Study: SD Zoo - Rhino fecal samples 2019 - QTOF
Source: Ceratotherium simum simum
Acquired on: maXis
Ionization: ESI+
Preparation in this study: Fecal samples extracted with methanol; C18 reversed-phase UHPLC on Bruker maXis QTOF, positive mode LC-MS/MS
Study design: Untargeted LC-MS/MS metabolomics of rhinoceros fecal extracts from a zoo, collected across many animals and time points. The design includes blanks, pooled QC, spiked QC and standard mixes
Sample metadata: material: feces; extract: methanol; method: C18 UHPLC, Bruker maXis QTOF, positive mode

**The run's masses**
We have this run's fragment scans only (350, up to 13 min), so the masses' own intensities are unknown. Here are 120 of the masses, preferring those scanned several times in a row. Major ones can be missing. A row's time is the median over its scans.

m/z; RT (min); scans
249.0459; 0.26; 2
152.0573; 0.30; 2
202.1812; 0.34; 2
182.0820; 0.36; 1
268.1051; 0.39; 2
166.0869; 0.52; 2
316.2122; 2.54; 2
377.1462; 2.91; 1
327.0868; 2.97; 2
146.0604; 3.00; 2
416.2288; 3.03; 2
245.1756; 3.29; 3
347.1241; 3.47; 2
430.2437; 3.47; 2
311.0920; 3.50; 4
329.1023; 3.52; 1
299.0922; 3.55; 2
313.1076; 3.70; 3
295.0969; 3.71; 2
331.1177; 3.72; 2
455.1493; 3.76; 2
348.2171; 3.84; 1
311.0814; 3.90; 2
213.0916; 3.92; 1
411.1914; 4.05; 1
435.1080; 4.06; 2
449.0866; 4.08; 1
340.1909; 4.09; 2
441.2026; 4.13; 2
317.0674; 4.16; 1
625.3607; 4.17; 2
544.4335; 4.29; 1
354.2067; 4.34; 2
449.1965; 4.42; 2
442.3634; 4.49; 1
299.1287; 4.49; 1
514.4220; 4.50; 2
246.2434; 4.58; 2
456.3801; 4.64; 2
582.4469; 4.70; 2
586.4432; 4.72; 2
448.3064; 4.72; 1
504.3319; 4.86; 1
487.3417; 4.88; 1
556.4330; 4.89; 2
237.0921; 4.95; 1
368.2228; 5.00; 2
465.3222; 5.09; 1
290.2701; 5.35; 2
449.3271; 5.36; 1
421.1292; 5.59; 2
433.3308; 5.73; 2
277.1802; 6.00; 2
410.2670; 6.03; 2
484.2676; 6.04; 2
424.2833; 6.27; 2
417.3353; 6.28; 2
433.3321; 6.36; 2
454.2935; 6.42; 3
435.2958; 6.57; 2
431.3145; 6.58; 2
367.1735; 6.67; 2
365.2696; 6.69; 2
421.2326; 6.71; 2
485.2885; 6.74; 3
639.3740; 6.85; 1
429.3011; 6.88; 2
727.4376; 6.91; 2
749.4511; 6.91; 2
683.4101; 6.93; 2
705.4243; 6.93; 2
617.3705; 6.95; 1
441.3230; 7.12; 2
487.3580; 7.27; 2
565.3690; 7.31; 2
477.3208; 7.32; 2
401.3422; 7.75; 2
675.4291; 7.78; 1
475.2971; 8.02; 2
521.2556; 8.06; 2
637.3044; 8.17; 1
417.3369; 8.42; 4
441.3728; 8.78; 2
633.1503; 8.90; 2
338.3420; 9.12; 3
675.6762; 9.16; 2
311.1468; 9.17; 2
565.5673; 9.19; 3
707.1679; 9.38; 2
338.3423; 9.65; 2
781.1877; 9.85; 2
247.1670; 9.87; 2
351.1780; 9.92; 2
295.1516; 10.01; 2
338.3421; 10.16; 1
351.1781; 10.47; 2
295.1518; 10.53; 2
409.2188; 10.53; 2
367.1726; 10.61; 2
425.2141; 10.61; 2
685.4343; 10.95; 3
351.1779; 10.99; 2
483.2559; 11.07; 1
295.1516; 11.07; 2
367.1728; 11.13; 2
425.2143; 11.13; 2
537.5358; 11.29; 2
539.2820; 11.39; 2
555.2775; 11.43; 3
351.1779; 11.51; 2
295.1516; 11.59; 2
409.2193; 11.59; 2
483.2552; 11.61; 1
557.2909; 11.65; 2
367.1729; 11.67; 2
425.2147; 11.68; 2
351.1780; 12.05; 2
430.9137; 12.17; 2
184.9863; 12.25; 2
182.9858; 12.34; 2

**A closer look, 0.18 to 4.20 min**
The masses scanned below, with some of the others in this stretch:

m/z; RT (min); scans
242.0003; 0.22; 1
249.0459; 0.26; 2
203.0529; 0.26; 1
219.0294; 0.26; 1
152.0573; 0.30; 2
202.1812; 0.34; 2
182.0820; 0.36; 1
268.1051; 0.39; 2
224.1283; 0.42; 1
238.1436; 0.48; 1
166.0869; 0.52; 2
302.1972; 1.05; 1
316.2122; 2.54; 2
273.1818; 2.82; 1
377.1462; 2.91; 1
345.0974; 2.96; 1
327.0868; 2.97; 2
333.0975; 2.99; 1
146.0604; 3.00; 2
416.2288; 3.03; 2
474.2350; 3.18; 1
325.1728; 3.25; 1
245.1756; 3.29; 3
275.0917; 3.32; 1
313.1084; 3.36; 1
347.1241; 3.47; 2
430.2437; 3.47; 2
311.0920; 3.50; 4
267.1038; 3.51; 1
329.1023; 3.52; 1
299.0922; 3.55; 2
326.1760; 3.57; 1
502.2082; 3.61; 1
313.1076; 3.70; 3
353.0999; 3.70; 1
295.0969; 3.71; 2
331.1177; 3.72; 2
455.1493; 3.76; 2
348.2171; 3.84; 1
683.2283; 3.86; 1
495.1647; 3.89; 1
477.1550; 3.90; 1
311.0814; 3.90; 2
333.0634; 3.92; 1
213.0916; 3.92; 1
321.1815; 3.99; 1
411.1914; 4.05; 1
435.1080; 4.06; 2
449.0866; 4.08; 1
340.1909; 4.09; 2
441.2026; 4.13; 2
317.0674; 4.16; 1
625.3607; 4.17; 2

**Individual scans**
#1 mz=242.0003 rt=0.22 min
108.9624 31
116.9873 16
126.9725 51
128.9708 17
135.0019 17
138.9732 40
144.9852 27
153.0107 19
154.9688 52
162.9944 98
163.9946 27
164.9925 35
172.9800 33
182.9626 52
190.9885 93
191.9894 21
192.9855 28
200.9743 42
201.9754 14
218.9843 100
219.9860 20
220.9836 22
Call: Likely inorganic or metal-containing ion.

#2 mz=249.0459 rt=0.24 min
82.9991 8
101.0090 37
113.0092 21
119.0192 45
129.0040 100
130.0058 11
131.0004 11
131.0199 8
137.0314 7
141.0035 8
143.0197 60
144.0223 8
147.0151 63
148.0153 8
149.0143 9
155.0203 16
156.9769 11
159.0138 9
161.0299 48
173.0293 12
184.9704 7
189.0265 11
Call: Reads as calcium adduct ion (CaC11H14N2Cl+).

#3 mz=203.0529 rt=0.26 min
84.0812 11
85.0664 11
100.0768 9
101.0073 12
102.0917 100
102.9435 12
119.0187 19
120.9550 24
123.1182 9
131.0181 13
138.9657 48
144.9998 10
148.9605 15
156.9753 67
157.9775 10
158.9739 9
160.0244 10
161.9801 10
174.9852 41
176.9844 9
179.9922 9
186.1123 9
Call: Likely inorganic or metal-containing ion. This scan alone may not settle the call.

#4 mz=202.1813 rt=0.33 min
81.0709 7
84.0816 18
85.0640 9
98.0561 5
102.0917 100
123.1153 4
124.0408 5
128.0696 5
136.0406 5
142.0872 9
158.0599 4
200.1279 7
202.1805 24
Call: Ion formula C11H24NO2+; adduct and structure open. This scan alone may not settle the call.
Possible structures for C11H23NO2 [M+H]+ (probability): 4-Hydroxy-1-(2-hydroxyethyl)-2,2,6,6-tetramethylpiperidine, CC1(C)CC(O)CC(C)(C)N1CCO (0.32); 1-(1-hydroxyethyl)-2,2,6,6-tetramethylpiperidin-4-ol, CC(O)N1C(C)(C)CC(O)CC1(C)C (0.03); something else (0.65)
Annotated peaks: m/z 81.0709 C6H9+; m/z 84.0816 C5H10N+; m/z 102.0917 C5H12NO+; m/z 202.1805 C11H24NO2+ precursor

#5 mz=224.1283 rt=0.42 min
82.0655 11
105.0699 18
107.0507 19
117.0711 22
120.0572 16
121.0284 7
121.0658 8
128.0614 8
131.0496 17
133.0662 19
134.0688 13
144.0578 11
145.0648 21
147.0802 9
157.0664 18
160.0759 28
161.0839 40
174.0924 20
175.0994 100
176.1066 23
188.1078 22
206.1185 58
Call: Ion formula C12H18NO3+; adduct and structure open.
Annotated peaks: m/z 82.0655 C5H8N+; m/z 105.0699 C8H9+; m/z 107.0507 C7H7O+; m/z 117.0711 C9H9+; m/z 120.0572 C8H8O+•; m/z 121.0284 C7H5O2+; m/z 121.0658 C8H9O+; m/z 131.0496 C9H7O+; m/z 133.0662 C9H9O+ loss of C3H9NO2; m/z 144.0578 C10H8O+•; m/z 145.0648 C10H9O+; m/z 147.0802 C10H11O+ loss of C2H7NO2; m/z 157.0664 C11H9O+; m/z 160.0759 C10H10NO+; m/z 161.0839 C10H11NO+•; m/z 174.0924 C11H12NO+; m/z 175.0994 C11H13NO+•; m/z 176.1066 C11H14NO+ loss of CH4O2; m/z 188.1078 C12H14NO+ loss of 2 H2O; m/z 206.1185 C12H16NO2+ loss of H2O

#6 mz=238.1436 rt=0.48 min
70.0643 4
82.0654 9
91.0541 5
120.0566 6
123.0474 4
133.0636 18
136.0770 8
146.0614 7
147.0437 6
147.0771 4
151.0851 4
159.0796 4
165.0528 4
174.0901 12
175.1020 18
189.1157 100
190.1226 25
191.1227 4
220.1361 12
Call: Tentative composition C13H20NO3+. The call may need more than this one scan.
Annotated peaks: m/z 82.0654 C5H8N+; m/z 91.0541 C7H7+; m/z 136.0770 C8H10NO+; m/z 189.1157 C12H15NO+•; m/z 190.1226 C12H16NO+ loss of CH4O2

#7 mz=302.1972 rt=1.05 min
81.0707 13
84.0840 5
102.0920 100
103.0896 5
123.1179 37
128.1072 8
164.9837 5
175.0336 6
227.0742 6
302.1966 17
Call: [M+H]+ of C15H27NO5; best candidate, uncertain: CC1(C)CC(OC(=O)CCC(=O)O)CC(C)(C)N1CCO.
Possible structures for C15H27NO5 [M+H]+ (probability): CC1(C)CC(OC(=O)CCC(=O)O)CC(C)(C)N1CCO (0.64); CC1(C)CC(O)CC(C)(C)N1CCOC(=O)CCC(=O)O (0.05); CCON1C(C)(C)CC(OC(=O)CCC(=O)O)CC1(C)C (0.04); CC(O)N1C(C)(C)CC(OC(=O)CCC(=O)O)CC1(C)C (0.03); something else (0.24)
Annotated peaks: m/z 81.0707 C6H9+; m/z 102.0920 C5H12NO+; m/z 123.1179 C9H15+; m/z 128.1072 C7H14NO+; m/z 302.1966 C15H28NO5+ precursor

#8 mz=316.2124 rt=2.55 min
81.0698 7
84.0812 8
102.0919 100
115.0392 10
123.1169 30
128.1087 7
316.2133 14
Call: Likely formula C16H29NO5 ([M+H]+, ion C16H30NO5+).
Possible structures for C16H29NO5 [M+H]+ (probability): COC(=O)CCC(=O)OCCN1C(C)(C)CC(O)CC1(C)C (0.11); CC1(C)CC(OC(=O)CCCC(=O)O)CC(C)(C)N1CCO (in silico) (0.03); COC(=O)CCC(=O)OC1CC(C)(C)N(CCO)C(C)(C)C1 (in silico) (0.03); something else (0.83)
Annotated peaks: m/z 81.0698 C6H9+; m/z 84.0812 C5H10N+; m/z 102.0919 C5H12NO+; m/z 115.0392 C5H7O3+; m/z 123.1169 C9H15+; m/z 128.1087 C7H14NO+; m/z 316.2133 C16H30NO5+ precursor

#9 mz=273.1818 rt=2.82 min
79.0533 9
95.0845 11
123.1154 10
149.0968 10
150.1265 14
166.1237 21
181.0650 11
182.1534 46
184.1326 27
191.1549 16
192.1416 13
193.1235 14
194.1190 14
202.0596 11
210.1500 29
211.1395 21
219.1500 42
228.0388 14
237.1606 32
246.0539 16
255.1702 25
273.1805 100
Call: Precursor loses 2 H2O to 237.1606, 3 H2O to 219.1500.

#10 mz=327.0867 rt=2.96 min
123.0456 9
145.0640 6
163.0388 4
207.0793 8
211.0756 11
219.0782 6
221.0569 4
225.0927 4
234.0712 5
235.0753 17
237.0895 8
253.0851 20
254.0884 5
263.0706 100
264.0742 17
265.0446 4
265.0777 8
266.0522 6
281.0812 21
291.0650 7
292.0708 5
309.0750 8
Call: Ion formula C18H15O6+; adduct and structure open. This scan alone may not settle the call.
Annotated peaks: m/z 163.0388 C9H7O3+; m/z 211.0756 C14H11O2+; m/z 225.0927 C15H13O2+; m/z 235.0753 C16H11O2+ loss of C2H4O4; m/z 263.0706 C17H11O3+ loss of CH2O2 + H2O; m/z 281.0812 C17H13O4+ loss of CH2O2; m/z 291.0650 C18H11O4+ loss of 2 H2O

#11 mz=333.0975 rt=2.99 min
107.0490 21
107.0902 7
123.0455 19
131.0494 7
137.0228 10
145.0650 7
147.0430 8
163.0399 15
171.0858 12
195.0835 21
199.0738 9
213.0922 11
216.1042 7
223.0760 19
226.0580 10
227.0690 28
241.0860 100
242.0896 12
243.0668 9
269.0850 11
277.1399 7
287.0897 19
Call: Ion formula C17H17O7+; adduct and structure open. This scan alone may not settle the call.
Annotated peaks: m/z 107.0490 C7H7O+; m/z 131.0494 C9H7O+; m/z 145.0650 C10H9O+; m/z 163.0399 C9H7O3+; m/z 213.0922 C14H13O2+; m/z 223.0760 C15H11O2+; m/z 241.0860 C15H13O3+ loss of C2H4O4; m/z 243.0668 C14H11O4+ loss of C3H6O3

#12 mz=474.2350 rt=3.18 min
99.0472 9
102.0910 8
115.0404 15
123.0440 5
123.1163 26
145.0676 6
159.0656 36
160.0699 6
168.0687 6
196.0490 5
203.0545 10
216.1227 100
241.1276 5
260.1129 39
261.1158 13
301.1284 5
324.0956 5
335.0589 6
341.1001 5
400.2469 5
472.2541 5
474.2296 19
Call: Tentative composition C22H36NO10+.
Annotated peaks: m/z 102.0910 C5H12NO+; m/z 115.0404 C5H7O3+; m/z 123.1163 C9H15+; m/z 159.0656 C7H11O4+; m/z 216.1227 C10H18NO4+; m/z 241.1276 C9H21O7+; m/z 260.1129 C11H18NO6+; m/z 301.1284 C14H21O7+; m/z 324.0956 C11H18NO10+

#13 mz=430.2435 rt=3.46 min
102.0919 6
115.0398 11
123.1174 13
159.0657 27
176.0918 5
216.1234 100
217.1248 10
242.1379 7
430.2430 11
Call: Likely COC(=O)CCC(=O)OCCN1C(C)(C)CC(OC(=O)CCC(=O)OC)CC1(C)C (C21H35NO8, [M+H]+). Class: Carboxylic acids and derivatives.
Possible structures for C21H35NO8 [M+H]+ (probability): COC(=O)CCC(=O)OCCN1C(C)(C)CC(OC(=O)CCC(=O)OC)CC1(C)C (0.78); something else (0.22)
Annotated peaks: m/z 102.0919 C5H12NO+; m/z 115.0398 C5H7O3+ from *C(=O)CCC(=O)OC; m/z 123.1174 C9H15+; m/z 159.0657 C7H11O4+ from *CCOC(=O)CCC(=O)OC; m/z 176.0918 C7H14NO4+; m/z 216.1234 C10H18NO4+; m/z 430.2430 C21H36NO8+ precursor

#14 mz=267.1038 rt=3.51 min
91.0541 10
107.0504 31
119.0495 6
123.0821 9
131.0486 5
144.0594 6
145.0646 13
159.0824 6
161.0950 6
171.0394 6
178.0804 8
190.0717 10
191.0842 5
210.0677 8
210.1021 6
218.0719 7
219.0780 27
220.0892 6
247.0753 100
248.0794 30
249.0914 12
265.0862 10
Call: Ion formula C17H15O3+; adduct and structure open. May be an in-source fragment.

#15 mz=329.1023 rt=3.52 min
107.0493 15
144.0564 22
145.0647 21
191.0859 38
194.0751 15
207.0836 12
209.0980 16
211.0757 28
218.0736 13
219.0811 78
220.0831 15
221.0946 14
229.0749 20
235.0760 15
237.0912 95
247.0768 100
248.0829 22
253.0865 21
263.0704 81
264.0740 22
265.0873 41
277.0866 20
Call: Likely formula C18H16O6 ([M+H]+, ion C18H17O6+).
Annotated peaks: m/z 107.0493 C7H7O+; m/z 145.0647 C10H9O+; m/z 191.0859 C15H11+; m/z 209.0980 C15H13O+; m/z 211.0757 C14H11O2+; m/z 218.0736 C16H10O+•; m/z 219.0811 C16H11O+; m/z 235.0760 C16H11O2+ loss of C2H6O4; m/z 237.0912 C16H13O2+ loss of C2H4O4; m/z 247.0768 C17H11O2+; m/z 253.0865 C16H13O3+ loss of C2H4O3; m/z 263.0704 C17H11O3+; m/z 265.0873 C17H13O3+ loss of CH2O2 + H2O

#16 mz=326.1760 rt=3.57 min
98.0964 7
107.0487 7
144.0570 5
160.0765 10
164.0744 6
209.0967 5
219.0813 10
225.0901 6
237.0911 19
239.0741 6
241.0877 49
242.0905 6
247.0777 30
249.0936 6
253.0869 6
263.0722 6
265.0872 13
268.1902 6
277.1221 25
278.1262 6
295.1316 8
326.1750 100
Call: Tentative composition C20H24NO3+.
Annotated peaks: m/z 98.0964 C6H12N+; m/z 107.0487 C7H7O+; m/z 144.0570 C10H8O+•; m/z 160.0765 C10H10NO+; m/z 209.0967 C15H13O+; m/z 237.0911 C16H13O2+ loss of C4H11NO; m/z 241.0877 C15H13O3+ loss of C5H11N; m/z 249.0936 C17H13O2+; m/z 253.0869 C16H13O3+ loss of C4H11N; m/z 277.1221 C19H17O2+; m/z 326.1750 C20H24NO3+ precursor

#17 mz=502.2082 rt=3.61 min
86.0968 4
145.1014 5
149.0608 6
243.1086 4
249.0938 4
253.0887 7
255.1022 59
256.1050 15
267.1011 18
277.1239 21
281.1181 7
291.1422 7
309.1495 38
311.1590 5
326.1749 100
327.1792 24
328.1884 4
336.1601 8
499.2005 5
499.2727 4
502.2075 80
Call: Tentative composition C26H32NO9+.
Annotated peaks: m/z 86.0968 C5H12N+; m/z 145.1014 C11H13+; m/z 149.0608 C9H9O2+; m/z 243.1086 C8H19O8+; m/z 249.0938 C17H13O2+; m/z 253.0887 C16H13O3+; m/z 255.1022 C16H15O3+; m/z 267.1011 C17H15O3+; m/z 277.1239 C19H17O2+; m/z 281.1181 C18H17O3+; m/z 309.1495 C20H21O3+; m/z 326.1749 C20H24NO3+; m/z 336.1601 C21H22NO3+; m/z 502.2075 C26H32NO9+ precursor

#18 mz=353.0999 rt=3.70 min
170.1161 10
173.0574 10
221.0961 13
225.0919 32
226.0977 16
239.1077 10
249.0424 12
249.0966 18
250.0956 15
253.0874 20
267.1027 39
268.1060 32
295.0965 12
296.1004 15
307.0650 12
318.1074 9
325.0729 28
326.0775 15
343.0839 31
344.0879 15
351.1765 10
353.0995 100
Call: Tentative composition C18H18NaO6+. This scan alone may not settle the call.

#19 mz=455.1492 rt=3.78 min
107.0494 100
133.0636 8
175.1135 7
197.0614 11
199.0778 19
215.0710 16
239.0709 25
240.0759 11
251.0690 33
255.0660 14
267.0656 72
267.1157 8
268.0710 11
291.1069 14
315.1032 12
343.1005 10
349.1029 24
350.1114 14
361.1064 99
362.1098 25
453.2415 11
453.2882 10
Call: Likely formula C28H22O6 ([M+H]+, ion C28H23O6+).
Possible structures for C28H22O6 [M+H]+ (probability): Ampelopsin F, Oc1ccc(C2c3c(O)cc(O)cc3C3c4c(O)cc(O)cc4C2C3c2ccc(O)cc2)cc1 (0.12); Oc1ccc(CC2=C(c3cc(O)cc(O)c3)C(c3ccc(O)cc3)c3c(O)cc(O)cc32)cc1 (0.07); Pallidol, Oc1ccc(C2c3c(O)cc(O)cc3C3C(c4ccc(O)cc4)c4c(O)cc(O)cc4C23)cc1 (0.04); Ampelopsin D, Oc1ccc(C=C2c3cc(O)cc(O)c3C(c3cc(O)cc(O)c3)C2c2ccc(O)cc2)cc1 (0.03); something else (0.74)
Annotated peaks: m/z 107.0494 C7H7O+; m/z 175.1135 C12H15O+; m/z 197.0614 C13H9O2+; m/z 215.0710 C13H11O3+; m/z 239.0709 C15H11O3+; m/z 255.0660 C15H11O4+; m/z 267.0656 C16H11O4+; m/z 315.1032 C21H15O3+; m/z 361.1064 C22H17O5+ loss of C6H6O

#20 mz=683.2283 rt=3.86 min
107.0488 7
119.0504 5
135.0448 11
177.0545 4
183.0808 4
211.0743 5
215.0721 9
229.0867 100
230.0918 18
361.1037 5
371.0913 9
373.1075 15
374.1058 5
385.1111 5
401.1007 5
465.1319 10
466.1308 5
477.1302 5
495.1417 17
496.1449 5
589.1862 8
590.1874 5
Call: Likely formula C42H34O9 ([M+H]+, ion C42H35O9+).
Possible structures for C42H34O9 [M+H]+ (probability): OC1=CC(C2C(c3ccc(O)cc3)c3c(O)cc4c5c3C2C(c2ccc(O)cc2)c2c(O)cc(O)cc2C5C(c2ccc(O)cc2)O4)CC(O)=C1 (0.08); Oc1ccc(CC2c3c4c(cc(O)c3C(c3ccc(O)cc3)C2c2cc(O)cc(O)c2)OC(c2ccc(O)cc2)C4c2cc(O)cc(O)c2)cc1 (in silico) (0.06); OC1=CC2C(C(O)=C1)C(c1ccc(O)cc1)C1c3c(c(O)cc4c3C2C(c2ccc(O)cc2)O4)C(c2ccc(O)cc2O)C1c1ccc(O)cc1 (0.04); something else (0.82)
Annotated peaks: m/z 107.0488 C7H7O+; m/z 119.0504 C8H7O+; m/z 135.0448 C8H7O2+; m/z 177.0545 C10H9O3+; m/z 183.0808 C13H11O+; m/z 215.0721 C13H11O3+; m/z 229.0867 C14H13O3+; m/z 371.0913 C23H15O5+; m/z 373.1075 C23H17O5+; m/z 385.1111 C24H17O5+; m/z 589.1862 C36H29O8+ loss of C6H6O

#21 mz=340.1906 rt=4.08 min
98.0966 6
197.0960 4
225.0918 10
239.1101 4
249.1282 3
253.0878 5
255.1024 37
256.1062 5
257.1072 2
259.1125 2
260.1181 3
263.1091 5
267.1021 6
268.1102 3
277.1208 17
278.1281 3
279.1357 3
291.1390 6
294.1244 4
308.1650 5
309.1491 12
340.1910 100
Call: Ion formula C21H26NO3+; adduct and structure open.
Annotated peaks: m/z 98.0966 C6H12N+; m/z 197.0960 C14H13O+; m/z 225.0918 C15H13O2+; m/z 249.1282 C18H17O+ loss of C3H9NO2; m/z 253.0878 C16H13O3+ loss of C5H13N; m/z 255.1024 C16H15O3+ loss of C5H11N; m/z 259.1125 C19H15O+; m/z 263.1091 C18H15O2+; m/z 267.1021 C17H15O3+ loss of C4H11N; m/z 291.1390 C20H19O2+; m/z 294.1244 C19H18O3+•; m/z 308.1650 C20H22NO2+ loss of CH4O; m/z 309.1491 C20H21O3+ loss of CH5N; m/z 340.1910 C21H26NO3+ precursor

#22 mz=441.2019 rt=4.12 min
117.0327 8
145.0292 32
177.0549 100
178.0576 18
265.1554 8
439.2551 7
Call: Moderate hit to Diferuloyl putrescine, COc1cc(C=CC(=O)NCCCCNC(=O)C=Cc2ccc(O)c(OC)c2)ccc1O; C24H28N2O6 as [M+H]+. The formula is firmer than the structure. (Phenols).
Annotated peaks: m/z 145.0292 C9H5O2+; m/z 177.0549 C10H9O3+; m/z 265.1554 C14H21N2O3+

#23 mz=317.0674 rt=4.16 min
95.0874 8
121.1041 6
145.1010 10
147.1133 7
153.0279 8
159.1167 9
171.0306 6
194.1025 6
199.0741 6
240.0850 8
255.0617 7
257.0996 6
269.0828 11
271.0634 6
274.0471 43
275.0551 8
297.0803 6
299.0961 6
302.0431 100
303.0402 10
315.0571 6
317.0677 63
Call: Ion formula C16H13O7+; adduct and structure open. Class: Flavonoids.
Annotated peaks: m/z 171.0306 C7H7O5+; m/z 274.0471 C14H10O6+•; m/z 275.0551 C14H11O6+ loss of C2H2O; m/z 302.0431 C15H10O7+•; m/z 317.0677 C16H13O7+ precursor

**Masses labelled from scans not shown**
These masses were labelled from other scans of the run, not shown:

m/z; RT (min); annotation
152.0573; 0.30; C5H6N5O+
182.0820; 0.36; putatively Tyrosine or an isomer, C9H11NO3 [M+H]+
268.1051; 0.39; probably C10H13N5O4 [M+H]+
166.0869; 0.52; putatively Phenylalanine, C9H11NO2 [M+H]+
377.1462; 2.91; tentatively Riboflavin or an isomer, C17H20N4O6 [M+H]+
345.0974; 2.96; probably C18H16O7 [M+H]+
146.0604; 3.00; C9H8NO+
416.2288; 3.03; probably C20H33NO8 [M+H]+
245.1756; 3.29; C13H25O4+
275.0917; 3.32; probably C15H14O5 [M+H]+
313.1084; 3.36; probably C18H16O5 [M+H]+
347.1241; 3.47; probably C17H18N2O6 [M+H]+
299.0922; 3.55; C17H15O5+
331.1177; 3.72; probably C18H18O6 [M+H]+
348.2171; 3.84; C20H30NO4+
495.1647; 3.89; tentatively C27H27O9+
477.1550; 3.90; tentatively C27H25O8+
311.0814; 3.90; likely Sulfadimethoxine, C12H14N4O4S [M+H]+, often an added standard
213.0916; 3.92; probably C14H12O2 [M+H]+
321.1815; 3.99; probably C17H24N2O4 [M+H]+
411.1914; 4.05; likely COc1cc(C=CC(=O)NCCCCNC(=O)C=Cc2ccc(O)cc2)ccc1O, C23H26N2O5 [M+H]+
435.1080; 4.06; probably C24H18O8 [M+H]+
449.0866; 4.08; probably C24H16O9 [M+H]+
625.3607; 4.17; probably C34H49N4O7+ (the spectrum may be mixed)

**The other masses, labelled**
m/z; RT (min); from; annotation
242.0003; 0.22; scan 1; probably an inorganic or metal-containing ion
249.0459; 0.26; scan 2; probably a calcium adduct ion
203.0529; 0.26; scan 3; probably an inorganic or metal-containing ion
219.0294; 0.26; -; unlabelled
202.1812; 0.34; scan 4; probably C11H24NO2+
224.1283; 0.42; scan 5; C12H18NO3+
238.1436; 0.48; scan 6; tentatively C13H20NO3+
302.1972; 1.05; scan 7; tentatively CC1(C)CC(OC(=O)CCC(=O)O)CC(C)(C)N1CCO, C15H27NO5 [M+H]+, usually a lab contaminant
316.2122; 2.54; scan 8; probably C16H29NO5 [M+H]+
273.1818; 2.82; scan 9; unlabelled
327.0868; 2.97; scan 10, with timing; probably [M+H-H2O]+ of the molecule that gives 345.0974 (C18H16O7)
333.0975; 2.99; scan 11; probably C17H17O7+
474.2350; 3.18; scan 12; tentatively C22H36NO10+
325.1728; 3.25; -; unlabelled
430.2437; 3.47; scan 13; likely COC(=O)CCC(=O)OCCN1C(C)(C)CC(OC(=O)CCC(=O)OC)CC1(C)C, C21H35NO8 [M+H]+, usually a lab contaminant
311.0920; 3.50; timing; probably [M+H-H2O]+ of the molecule that gives 329.1023 (C18H16O6)
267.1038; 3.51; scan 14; probably C17H15O3+
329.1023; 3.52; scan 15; probably C18H16O6 [M+H]+
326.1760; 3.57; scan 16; tentatively C20H24NO3+
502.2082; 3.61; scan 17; tentatively C26H32NO9+
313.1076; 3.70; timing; probably [M+H-H2O]+ of the molecule that gives 331.1177 (C18H18O6)
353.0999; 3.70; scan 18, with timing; probably [M+Na]+ of the molecule that gives 331.1177 (C18H18O6)
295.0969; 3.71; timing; probably [M+H-2H2O]+ of the molecule that gives 331.1177 (C18H18O6)
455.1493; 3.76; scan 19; probably C28H22O6 [M+H]+
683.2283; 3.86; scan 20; probably C42H34O9 [M+H]+
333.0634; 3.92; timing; probably [M+Na]+ of the molecule that gives 311.0814 (likely Sulfadimethoxine), often an added standard
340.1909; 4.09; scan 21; C21H26NO3+
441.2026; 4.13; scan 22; tentatively Diferuloyl putrescine or an isomer, C24H28N2O6 [M+H]+
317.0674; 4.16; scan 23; C16H13O7+

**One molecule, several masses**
- At 2.96 min, 2 masses probably come from one molecule, C18H16O7: 345.0974 [M+H]+ and 327.0868 [M+H-H2O]+.
- At 3.52 min, 2 masses probably come from one molecule, C18H16O6: 329.1023 [M+H]+ and 311.0920 [M+H-H2O]+.
- At 3.72 min, 4 masses probably come from one molecule, C18H18O6: 331.1177 [M+H]+, 353.0999 [M+Na]+, 313.1076 [M+H-H2O]+ and 295.0969 [M+H-2H2O]+.
- At 3.90 min, 2 masses probably come from one molecule, likely Sulfadimethoxine (C12H14N4O4S), often an added standard: 311.0814 [M+H]+ and 333.0634 [M+Na]+.